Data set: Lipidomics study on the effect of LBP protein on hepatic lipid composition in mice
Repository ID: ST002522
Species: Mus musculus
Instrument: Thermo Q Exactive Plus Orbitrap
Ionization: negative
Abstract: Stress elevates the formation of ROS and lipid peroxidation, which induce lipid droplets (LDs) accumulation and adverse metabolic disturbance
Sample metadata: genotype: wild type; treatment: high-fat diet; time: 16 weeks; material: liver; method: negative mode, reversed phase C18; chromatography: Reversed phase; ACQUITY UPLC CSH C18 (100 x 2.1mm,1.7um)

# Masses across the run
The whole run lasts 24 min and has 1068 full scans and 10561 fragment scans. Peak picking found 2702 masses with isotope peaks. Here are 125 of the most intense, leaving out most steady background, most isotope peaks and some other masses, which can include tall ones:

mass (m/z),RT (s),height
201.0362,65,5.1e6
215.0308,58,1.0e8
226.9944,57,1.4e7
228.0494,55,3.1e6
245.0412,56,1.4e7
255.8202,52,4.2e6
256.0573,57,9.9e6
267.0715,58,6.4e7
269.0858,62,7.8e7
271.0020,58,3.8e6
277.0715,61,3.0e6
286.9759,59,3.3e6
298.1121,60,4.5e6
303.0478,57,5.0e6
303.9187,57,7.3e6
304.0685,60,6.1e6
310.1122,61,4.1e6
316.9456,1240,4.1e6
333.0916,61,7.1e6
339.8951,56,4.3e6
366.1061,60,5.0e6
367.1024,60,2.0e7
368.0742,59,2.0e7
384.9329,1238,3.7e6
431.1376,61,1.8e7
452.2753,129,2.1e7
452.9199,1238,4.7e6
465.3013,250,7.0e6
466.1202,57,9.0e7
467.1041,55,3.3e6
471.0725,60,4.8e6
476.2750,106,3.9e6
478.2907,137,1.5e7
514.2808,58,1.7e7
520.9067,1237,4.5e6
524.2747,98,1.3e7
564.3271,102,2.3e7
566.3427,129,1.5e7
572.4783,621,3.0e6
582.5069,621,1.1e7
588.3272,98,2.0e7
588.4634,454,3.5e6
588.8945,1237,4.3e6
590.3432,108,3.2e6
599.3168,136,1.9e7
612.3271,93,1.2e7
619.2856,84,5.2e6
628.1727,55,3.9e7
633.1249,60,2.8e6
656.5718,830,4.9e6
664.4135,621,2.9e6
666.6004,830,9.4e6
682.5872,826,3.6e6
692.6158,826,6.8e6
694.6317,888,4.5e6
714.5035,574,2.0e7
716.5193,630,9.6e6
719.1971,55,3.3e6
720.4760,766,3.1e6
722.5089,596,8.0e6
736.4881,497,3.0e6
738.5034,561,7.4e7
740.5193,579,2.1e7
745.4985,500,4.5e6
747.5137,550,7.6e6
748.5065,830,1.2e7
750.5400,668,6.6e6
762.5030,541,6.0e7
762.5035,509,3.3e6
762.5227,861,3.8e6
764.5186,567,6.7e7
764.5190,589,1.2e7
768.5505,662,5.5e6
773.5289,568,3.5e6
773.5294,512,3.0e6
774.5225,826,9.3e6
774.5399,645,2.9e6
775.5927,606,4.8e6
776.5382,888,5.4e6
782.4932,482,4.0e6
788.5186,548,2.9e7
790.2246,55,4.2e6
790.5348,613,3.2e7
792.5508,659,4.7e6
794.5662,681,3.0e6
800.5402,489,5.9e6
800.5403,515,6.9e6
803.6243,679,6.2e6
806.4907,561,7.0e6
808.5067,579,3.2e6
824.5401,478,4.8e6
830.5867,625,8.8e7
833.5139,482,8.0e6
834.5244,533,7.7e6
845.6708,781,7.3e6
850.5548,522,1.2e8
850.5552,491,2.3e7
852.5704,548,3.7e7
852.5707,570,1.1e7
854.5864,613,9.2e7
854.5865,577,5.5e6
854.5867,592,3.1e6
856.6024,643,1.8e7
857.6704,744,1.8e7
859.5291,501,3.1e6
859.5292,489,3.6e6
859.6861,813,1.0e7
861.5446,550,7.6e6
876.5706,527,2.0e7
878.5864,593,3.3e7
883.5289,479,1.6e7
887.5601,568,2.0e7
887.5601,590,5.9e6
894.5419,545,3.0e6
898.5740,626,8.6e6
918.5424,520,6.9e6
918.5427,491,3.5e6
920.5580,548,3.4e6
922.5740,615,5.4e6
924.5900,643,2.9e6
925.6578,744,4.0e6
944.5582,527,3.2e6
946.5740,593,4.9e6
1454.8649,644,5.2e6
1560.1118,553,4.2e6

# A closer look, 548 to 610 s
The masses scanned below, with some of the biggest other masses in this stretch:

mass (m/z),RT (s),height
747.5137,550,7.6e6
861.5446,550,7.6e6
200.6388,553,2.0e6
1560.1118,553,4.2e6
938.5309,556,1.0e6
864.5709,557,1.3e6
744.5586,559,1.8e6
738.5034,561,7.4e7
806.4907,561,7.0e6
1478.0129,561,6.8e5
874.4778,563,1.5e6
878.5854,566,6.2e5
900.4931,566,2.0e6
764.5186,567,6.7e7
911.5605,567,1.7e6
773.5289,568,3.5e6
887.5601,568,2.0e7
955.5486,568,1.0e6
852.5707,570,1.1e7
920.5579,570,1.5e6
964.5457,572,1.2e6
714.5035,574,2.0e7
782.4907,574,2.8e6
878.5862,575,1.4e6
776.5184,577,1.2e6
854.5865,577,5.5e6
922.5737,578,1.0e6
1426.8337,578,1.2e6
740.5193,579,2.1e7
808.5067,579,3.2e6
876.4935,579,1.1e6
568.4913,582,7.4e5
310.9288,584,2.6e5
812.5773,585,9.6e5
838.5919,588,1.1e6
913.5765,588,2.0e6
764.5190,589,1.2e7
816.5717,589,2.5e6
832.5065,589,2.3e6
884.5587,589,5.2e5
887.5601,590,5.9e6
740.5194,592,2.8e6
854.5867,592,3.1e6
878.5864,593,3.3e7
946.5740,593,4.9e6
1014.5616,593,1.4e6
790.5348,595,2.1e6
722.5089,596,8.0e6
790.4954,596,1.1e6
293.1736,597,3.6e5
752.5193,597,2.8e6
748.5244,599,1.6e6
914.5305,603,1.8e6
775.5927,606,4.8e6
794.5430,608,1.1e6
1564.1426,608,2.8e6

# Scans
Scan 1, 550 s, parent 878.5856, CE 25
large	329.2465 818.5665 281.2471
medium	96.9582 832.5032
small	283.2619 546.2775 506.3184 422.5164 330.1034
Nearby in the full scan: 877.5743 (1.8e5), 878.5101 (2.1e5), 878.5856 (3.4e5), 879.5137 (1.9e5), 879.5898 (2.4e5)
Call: Lipid: PC 18:1_22:5 (C48H84NO8P, [M+HCOO]-).
Annotated peaks: 281.2471 = C18H33O2-; 283.2619 = C18H35O2-; 329.2465 = C22H33O2-; 818.5665 = C47H81NO8P- loss of C2H4O2

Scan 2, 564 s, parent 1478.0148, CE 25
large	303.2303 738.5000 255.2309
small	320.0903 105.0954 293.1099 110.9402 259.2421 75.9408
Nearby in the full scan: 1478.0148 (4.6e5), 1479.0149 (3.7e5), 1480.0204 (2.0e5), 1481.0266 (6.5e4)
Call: Lipid PE 36:4 (C41H74NO8P, [2M-H]-); chains and positions are not fixed. This ion alone may not settle the call. Estimated probability 0.93.
Annotated peaks: 110.9402 = HO3P2-; 255.2309 = C16H31O2-; 259.2421 = C19H31-; 293.1099 = C7H22N2O8P-; 303.2303 = C20H31O2-; 320.0903 = C19H14NO4-

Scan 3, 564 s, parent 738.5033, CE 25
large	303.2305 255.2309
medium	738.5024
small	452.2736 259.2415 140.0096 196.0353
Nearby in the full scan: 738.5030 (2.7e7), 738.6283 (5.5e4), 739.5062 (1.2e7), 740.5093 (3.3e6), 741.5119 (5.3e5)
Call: Comes out with scan 2, and together they fit one molecule, C41H74NO8P, as [2M-H]- there and [M-H]- here. phosphatidylethanolamine; PE 16:0_20:4; C41H74NO8P; [M-H]-.
Annotated peaks: 255.2309 = C16H31O2-; 259.2415 = C19H31-; 303.2305 = C20H31O2-; 452.2736 = C21H43NO7P-; 738.5024 = precursor

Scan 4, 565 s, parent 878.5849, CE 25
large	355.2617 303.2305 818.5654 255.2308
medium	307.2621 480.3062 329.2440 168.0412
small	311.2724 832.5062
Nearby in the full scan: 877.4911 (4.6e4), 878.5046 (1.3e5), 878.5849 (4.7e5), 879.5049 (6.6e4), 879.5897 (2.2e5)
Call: phosphatidylcholine; PC 40:6; C48H84NO8P; [M+HCOO]-.
Annotated peaks: 168.0412 = C4H11NO4P-; 255.2308 = C16H31O2-; 303.2305 = C20H31O2-; 307.2621 = C20H35O2-; 311.2724 = C23H35-; 355.2617 = C24H35O2-; 480.3062 = C23H47NO7P-; 818.5654 = C47H81NO8P- loss of C2H4O2

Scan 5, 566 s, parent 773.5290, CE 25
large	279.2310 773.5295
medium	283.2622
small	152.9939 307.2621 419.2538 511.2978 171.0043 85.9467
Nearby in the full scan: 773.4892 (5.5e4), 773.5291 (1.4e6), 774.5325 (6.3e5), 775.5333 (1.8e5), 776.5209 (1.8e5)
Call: [M-H]- of PG 18:0_18:2, C42H79O10P (rule-based lipid annotation). Double-bond positions are not determined.
Annotated peaks: 152.9939 = C3H6O5P-; 279.2310 = C18H31O2-; 283.2622 = C18H35O2-; 307.2621 = C20H35O2-; 773.5295 = precursor

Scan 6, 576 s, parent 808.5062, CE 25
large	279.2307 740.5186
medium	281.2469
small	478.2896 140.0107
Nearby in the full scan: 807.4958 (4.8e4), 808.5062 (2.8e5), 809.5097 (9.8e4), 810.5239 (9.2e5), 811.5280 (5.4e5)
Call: Ion formula C42H76NNaO10P-; adduct and structure open. Estimated probability 0.92. Likely class: Glycerophospholipids. This ion alone may not settle the call.
Annotated peaks: 279.2307 = C18H31O2-; 281.2469 = C18H33O2-; 478.2896 = C23H45NO7P-; 740.5186 = C41H75NO8P- loss of CHNaO2

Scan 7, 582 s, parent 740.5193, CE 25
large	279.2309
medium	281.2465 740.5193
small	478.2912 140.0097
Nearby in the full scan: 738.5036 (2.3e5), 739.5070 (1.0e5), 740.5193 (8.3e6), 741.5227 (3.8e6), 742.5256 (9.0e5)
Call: The fragments point to phosphatidylethanolamine: PE 18:1_18:2, C41H76NO8P, [M-H]-.
Annotated peaks: 279.2309 = C18H31O2-; 281.2465 = C18H33O2-; 478.2912 = C23H45NO7P-; 740.5193 = precursor

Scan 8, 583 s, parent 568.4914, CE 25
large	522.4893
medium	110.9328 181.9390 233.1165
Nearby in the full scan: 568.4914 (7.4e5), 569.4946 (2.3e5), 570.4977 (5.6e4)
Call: Tentative composition C34H66NO5-.

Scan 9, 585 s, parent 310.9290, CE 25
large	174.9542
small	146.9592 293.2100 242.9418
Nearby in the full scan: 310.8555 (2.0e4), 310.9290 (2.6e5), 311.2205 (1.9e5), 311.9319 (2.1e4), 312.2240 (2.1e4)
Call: Reads as inorganic or metal-containing ion. Estimated probability 0.80.

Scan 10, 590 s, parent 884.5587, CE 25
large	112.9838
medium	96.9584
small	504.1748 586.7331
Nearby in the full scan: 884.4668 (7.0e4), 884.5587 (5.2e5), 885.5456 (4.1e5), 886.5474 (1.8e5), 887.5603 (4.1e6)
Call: Ion formula C45H84NNaO12P-; adduct and structure open. This ion alone may not settle the call. Estimated probability 0.95.
Annotated peaks: 112.9838 = C2H2NaO4-

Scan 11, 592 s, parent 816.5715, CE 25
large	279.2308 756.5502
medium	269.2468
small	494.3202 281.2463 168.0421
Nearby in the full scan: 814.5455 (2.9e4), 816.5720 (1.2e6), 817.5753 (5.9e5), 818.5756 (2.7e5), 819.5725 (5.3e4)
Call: Lipid: PC 17:0_18:2 (C43H82NO8P, [M+HCOO]-).
Annotated peaks: 269.2468 = C17H33O2-; 279.2308 = C18H31O2-; 494.3202 = C24H49NO7P-; 756.5502 = C42H79NO8P- loss of C2H4O2

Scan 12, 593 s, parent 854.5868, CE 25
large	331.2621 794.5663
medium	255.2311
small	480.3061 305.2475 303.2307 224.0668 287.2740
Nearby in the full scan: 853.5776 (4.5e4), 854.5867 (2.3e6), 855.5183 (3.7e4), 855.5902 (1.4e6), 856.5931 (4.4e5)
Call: [M+HCOO]- of PC 16:0_22:4, C46H84NO8P (rule-based lipid annotation).
Annotated peaks: 255.2311 = C16H31O2-; 303.2307 = C20H31O2-; 331.2621 = C22H35O2-; 480.3061 = C23H47NO7P-; 794.5663 = C45H81NO8P- loss of C2H4O2

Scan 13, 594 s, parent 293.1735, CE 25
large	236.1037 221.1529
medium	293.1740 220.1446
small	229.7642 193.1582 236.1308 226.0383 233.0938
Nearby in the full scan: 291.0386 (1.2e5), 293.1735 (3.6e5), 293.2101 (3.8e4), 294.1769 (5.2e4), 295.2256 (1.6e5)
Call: Likely formula C17H26O4 ([M-H]-, ion C17H25O4-). Estimated probability 0.98.
Annotated peaks: 193.1582 = C13H21O-; 220.1446 = C14H20O2-•; 221.1529 = C14H21O2- loss of C3H4O2; 236.1037 = C13H16O4-•; 293.1740 = precursor
Candidates for C17H26O4 [M-H]-, with the chance of each: CC(C)(C)C1=CC(O)(CCC(=O)O)C=C(C(C)(C)C)C1=O: 36%; CCOC(=O)C1=CC(O)(C(C)(C)C)C(=O)C(C(C)(C)C)=C1: 4%; (3,5-ditert-butyl-4-hydroxyphenyl) 3-hydroxypropanoate, CC(C)(C)c1cc(OC(=O)CCO)cc(C(C)(C)C)c1O: 4%; something else: 56%

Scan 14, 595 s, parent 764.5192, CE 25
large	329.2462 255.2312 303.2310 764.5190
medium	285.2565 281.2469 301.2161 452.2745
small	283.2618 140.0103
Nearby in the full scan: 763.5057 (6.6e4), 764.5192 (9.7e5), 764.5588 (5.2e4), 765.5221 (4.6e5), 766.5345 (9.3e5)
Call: phosphatidylethanolamine; PE 38:5; C43H76NO8P; [M-H]-.
Annotated peaks: 140.0103 = C2H7NO4P-; 255.2312 = C16H31O2-; 281.2469 = C18H33O2-; 283.2618 = C18H35O2-; 285.2565 = C21H33-; 303.2310 = C20H31O2-; 329.2462 = C22H33O2-; 452.2745 = C21H43NO7P-; 764.5190 = precursor

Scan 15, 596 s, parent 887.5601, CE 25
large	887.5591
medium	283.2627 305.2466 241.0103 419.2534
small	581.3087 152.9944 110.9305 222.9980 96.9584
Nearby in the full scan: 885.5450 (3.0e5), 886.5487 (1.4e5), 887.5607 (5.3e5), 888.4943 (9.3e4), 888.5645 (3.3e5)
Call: Fragments are those of a phosphatidylinositol. Mass fits PI 18:0_20:3, C47H85O13P, as [M-H]-.
Annotated peaks: 152.9944 = C3H6O5P-; 241.0103 = C6H10O8P-; 283.2627 = C18H35O2-; 305.2466 = C20H33O2-; 419.2534 = C21H40O6P-; 887.5591 = precursor

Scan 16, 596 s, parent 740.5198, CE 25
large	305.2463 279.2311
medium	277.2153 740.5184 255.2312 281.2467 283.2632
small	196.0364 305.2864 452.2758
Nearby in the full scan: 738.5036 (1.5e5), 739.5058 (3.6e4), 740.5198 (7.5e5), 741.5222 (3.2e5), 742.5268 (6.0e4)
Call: [M-H]- of PE 36:3, C41H76NO8P (rule-based lipid annotation).
Annotated peaks: 196.0364 = C5H11NO5P-; 255.2312 = C16H31O2-; 277.2153 = C18H29O2-; 279.2311 = C18H31O2-; 281.2467 = C18H33O2-; 305.2463 = C20H33O2-; 452.2758 = C21H43NO7P-; 740.5184 = precursor

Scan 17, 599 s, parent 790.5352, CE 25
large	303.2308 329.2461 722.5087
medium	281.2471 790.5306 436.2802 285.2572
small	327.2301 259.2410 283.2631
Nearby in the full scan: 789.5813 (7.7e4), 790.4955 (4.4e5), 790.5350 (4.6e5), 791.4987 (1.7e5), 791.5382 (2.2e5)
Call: Likely formula C45H78NO8P ([M-H]-, ion C45H77NO8P-). Estimated probability 0.97.
Annotated peaks: 259.2410 = C19H31-; 281.2471 = C18H33O2-; 285.2572 = C21H33-; 303.2308 = C20H31O2-; 327.2301 = C22H31O2-; 329.2461 = C22H33O2-; 436.2802 = C21H43NO6P-; 722.5087 = C41H73NO7P- loss of C4H4O; 790.5306 = precursor

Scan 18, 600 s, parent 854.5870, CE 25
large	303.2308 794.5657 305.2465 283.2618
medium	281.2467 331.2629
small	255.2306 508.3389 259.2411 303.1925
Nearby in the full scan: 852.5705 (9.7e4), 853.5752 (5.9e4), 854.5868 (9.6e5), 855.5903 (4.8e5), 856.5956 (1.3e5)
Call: Fragments are those of a phosphatidylcholine. Mass fits PC 38:4, C46H84NO8P, as [M+HCOO]-.
Annotated peaks: 255.2306 = C16H31O2-; 259.2411 = C19H31-; 281.2467 = C18H33O2-; 283.2618 = C18H35O2-; 303.2308 = C20H31O2-; 305.2465 = C20H33O2-; 794.5657 = C45H81NO8P- loss of C2H4O2

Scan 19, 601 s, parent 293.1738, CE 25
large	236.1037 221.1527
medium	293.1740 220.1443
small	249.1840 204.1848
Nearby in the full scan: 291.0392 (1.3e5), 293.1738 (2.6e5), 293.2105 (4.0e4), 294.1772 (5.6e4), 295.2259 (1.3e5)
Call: Likely formula C17H26O4 ([M-H]-, ion C17H25O4-). Estimated probability 0.99.
Annotated peaks: 220.1443 = C14H20O2-•; 221.1527 = C14H21O2- loss of C3H4O2; 236.1037 = C13H16O4-•; 249.1840 = C16H25O2- loss of CO2; 293.1740 = precursor
Candidates for C17H26O4 [M-H]-, with the chance of each: CC(C)(C)C1=CC(O)(CCC(=O)O)C=C(C(C)(C)C)C1=O: 37%; CCOC(=O)C1=CC(O)(C(C)(C)C)C(=O)C(C(C)(C)C)=C1: 4%; (3,5-ditert-butyl-4-hydroxyphenyl) 3-hydroxypropanoate, CC(C)(C)c1cc(OC(=O)CCO)cc(C(C)(C)C)c1O: 4%; something else: 55%

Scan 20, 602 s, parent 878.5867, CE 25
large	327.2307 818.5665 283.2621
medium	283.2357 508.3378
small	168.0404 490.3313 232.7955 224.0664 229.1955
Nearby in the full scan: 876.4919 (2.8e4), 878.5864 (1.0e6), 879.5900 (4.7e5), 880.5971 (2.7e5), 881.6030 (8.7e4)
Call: [M+HCOO]- of PC 18:0_22:6, C48H84NO8P (rule-based lipid annotation).
Annotated peaks: 283.2621 = C18H35O2-; 327.2307 = C22H31O2-; 818.5665 = C47H81NO8P- loss of C2H4O2

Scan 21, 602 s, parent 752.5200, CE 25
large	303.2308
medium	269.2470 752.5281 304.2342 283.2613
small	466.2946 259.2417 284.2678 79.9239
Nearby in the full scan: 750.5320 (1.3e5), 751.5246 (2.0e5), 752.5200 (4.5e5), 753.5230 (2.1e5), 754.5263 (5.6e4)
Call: Likely formula C42H76NO8P ([M-H]-, ion C42H75NO8P-). Estimated probability 0.98. Likely class: Glycerophospholipids.
Annotated peaks: 259.2417 = C19H31-; 269.2470 = C17H33O2-; 283.2613 = C18H35O2-; 303.2308 = C20H31O2-

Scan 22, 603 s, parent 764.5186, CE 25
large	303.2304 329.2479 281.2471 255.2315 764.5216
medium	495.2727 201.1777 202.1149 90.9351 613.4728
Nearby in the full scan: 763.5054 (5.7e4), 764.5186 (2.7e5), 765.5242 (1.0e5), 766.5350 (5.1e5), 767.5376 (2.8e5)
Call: Likely formula C43H76NO8P ([M-H]-, ion C43H75NO8P-). Estimated probability 0.96.
Annotated peaks: 255.2315 = C16H31O2-; 281.2471 = C18H33O2-; 303.2304 = C20H31O2-; 495.2727 = C26H42NO6P-•; 764.5216 = precursor

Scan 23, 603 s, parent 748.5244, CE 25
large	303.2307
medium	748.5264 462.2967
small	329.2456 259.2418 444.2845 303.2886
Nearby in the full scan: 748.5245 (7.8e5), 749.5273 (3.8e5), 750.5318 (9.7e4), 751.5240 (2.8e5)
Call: Ion formula C43H75NO7P-; adduct and structure open. Estimated probability 1.00.
Annotated peaks: 259.2418 = C19H31-; 303.2307 = C20H31O2-; 329.2456 = C22H33O2-; 444.2845 = C23H43NO5P-; 462.2967 = C23H45NO6P-; 748.5264 = precursor

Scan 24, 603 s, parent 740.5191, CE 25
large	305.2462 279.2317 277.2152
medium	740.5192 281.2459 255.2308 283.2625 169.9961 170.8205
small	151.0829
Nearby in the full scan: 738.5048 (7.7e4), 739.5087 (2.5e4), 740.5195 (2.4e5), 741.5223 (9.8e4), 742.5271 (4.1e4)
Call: Likely formula C41H76NO8P ([M-H]-, ion C41H75NO8P-). Estimated probability 0.97.
Annotated peaks: 255.2308 = C16H31O2-; 277.2152 = C18H29O2-; 279.2317 = C18H31O2-; 281.2459 = C18H33O2-; 283.2625 = C18H35O2-; 305.2462 = C20H33O2-; 740.5192 = precursor

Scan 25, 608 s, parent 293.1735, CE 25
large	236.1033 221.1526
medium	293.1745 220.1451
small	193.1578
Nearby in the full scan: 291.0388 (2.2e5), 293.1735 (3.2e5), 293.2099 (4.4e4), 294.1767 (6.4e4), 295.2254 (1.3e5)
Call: Likely formula C17H26O4 ([M-H]-, ion C17H25O4-). Estimated probability 0.99.
Annotated peaks: 193.1578 = C13H21O-; 220.1451 = C14H20O2-•; 221.1526 = C14H21O2- loss of C3H4O2; 236.1033 = C13H16O4-•; 293.1745 = precursor
Candidates for C17H26O4 [M-H]-, with the chance of each: CC(C)(C)C1=CC(O)(CCC(=O)O)C=C(C(C)(C)C)C1=O: 37%; CCOC(=O)C1=CC(O)(C(C)(C)C)C(=O)C(C(C)(C)C)=C1: 4%; (3,5-ditert-butyl-4-hydroxyphenyl) 3-hydroxypropanoate, CC(C)(C)c1cc(OC(=O)CCO)cc(C(C)(C)C)c1O: 4%; something else: 55%

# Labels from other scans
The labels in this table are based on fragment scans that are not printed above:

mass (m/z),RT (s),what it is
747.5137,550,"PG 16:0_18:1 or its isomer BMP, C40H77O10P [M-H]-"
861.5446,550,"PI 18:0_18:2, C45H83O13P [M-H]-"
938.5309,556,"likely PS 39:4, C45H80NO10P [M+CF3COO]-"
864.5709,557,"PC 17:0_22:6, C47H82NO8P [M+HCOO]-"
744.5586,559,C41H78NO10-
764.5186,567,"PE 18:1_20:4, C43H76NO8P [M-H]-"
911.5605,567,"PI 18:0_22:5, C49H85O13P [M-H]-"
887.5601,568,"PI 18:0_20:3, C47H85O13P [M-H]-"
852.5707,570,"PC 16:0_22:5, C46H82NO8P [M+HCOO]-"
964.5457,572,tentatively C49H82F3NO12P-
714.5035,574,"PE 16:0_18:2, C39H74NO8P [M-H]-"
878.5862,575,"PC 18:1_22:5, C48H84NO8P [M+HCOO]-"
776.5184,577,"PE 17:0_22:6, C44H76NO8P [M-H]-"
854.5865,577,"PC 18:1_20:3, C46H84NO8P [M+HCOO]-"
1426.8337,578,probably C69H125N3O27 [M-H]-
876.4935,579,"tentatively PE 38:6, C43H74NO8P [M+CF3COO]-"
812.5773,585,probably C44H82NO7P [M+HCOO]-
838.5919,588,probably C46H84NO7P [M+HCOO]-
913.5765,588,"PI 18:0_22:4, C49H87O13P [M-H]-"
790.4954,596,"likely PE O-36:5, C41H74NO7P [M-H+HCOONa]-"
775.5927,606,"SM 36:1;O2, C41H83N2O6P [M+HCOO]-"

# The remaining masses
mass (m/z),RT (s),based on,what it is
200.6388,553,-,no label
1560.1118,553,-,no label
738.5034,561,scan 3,"PE 16:0_20:4, C41H74NO8P [M-H]-"
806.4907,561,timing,probably [M-H+HCOONa]- of the molecule that gives 738.5034 (PE 16:0_20:4)
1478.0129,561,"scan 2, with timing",probably [2M-H]- of the molecule that gives 738.5034 (PE 16:0_20:4)
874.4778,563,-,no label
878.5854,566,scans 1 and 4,"PC 18:1_22:5, C48H84NO8P [M+HCOO]-"
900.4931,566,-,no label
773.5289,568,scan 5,"PG 18:0_18:2 or its isomer BMP, C42H79O10P [M-H]-"
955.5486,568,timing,probably [M-H+HCOONa]- of the molecule that gives 887.5601 (PI 18:0_20:3)
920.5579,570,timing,probably [M+HCOO+HCOONa]- of the molecule that gives 852.5707 (PC 16:0_22:5)
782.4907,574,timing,probably [M-H+HCOONa]- of the molecule that gives 714.5035 (PE 16:0_18:2)
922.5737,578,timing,probably [M+HCOO+HCOONa]- of the molecule that gives 854.5865 (PC 18:1_20:3)
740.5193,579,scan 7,"PE 18:1_18:2, C41H76NO8P [M-H]-"
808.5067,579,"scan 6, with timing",probably [M-H+HCOONa]- of the molecule that gives 740.5193 (PE 18:1_18:2)
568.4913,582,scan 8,tentatively C34H66NO5-
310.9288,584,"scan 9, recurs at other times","probably an inorganic or metal-containing ion (perhaps background, or a peak's tail)"
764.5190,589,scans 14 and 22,"PE 38:5, C43H76NO8P [M-H]-"
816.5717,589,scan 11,"PC 17:0_18:2, C43H82NO8P [M+HCOO]-"
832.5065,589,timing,probably [M-H+HCOONa]- of the molecule that gives 764.5190 (PE 38:5)
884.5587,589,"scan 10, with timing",probably [M+HCOO+HCOONa]- of the molecule that gives 816.5717 (PC 17:0_18:2)
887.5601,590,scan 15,"PI 18:0_20:3, C47H85O13P [M-H]-"
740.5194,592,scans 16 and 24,"PE 36:3, C41H76NO8P [M-H]-"
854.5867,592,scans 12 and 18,"PC 16:0_22:4, C46H84NO8P [M+HCOO]-"
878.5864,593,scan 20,"PC 18:0_22:6, C48H84NO8P [M+HCOO]-"
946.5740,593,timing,probably [M+HCOO+HCOONa]- of the molecule that gives 878.5864 (PC 18:0_22:6)
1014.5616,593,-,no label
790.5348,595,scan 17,probably C45H78NO8P [M-H]-
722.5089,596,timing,probably [M-H]- of the molecule that gives 790.4954 (likely PE O-36:5)
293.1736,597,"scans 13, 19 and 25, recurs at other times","probably C17H26O4 [M-H]- (perhaps background, or a peak's tail)"
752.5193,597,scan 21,probably C42H76NO8P [M-H]-
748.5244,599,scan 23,C43H75NO7P-
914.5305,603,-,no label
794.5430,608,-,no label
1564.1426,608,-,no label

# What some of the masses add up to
- At 561 s, 3 masses probably come from one molecule, PE 16:0_20:4 (C41H74NO8P): 738.5034 [M-H]-, 806.4907 [M-H+HCOONa]- and 1478.0129 [2M-H]-.
- At 568 s, 2 masses probably come from one molecule, PI 18:0_20:3 (C47H85O13P): 887.5601 [M-H]- and 955.5486 [M-H+HCOONa]-.
- At 570 s, 2 masses probably come from one molecule, PC 16:0_22:5 (C46H82NO8P): 852.5707 [M+HCOO]- and 920.5579 [M+HCOO+HCOONa]-.
- At 574 s, 2 masses probably come from one molecule, PE 16:0_18:2 (C39H74NO8P): 714.5035 [M-H]- and 782.4907 [M-H+HCOONa]-.
- At 577 s, 2 masses probably come from one molecule, PC 18:1_20:3 (C46H84NO8P): 854.5865 [M+HCOO]- and 922.5737 [M+HCOO+HCOONa]-.
- At 579 s, 2 masses probably come from one molecule, PE 18:1_18:2 (C41H76NO8P): 740.5193 [M-H]- and 808.5067 [M-H+HCOONa]-.
- At 589 s, 2 masses probably come from one molecule, PE 38:5 (C43H76NO8P): 764.5190 [M-H]- and 832.5065 [M-H+HCOONa]-.
- At 589 s, 2 masses probably come from one molecule, PC 17:0_18:2 (C43H82NO8P): 816.5717 [M+HCOO]- and 884.5587 [M+HCOO+HCOONa]-.
- At 593 s, 2 masses probably come from one molecule, PC 18:0_22:6 (C48H84NO8P): 878.5864 [M+HCOO]- and 946.5740 [M+HCOO+HCOONa]-.
- At 596 s, 2 masses probably come from one molecule, likely PE O-36:5 (C41H74NO7P): 790.4954 [M-H+HCOONa]- and 722.5089 [M-H]-.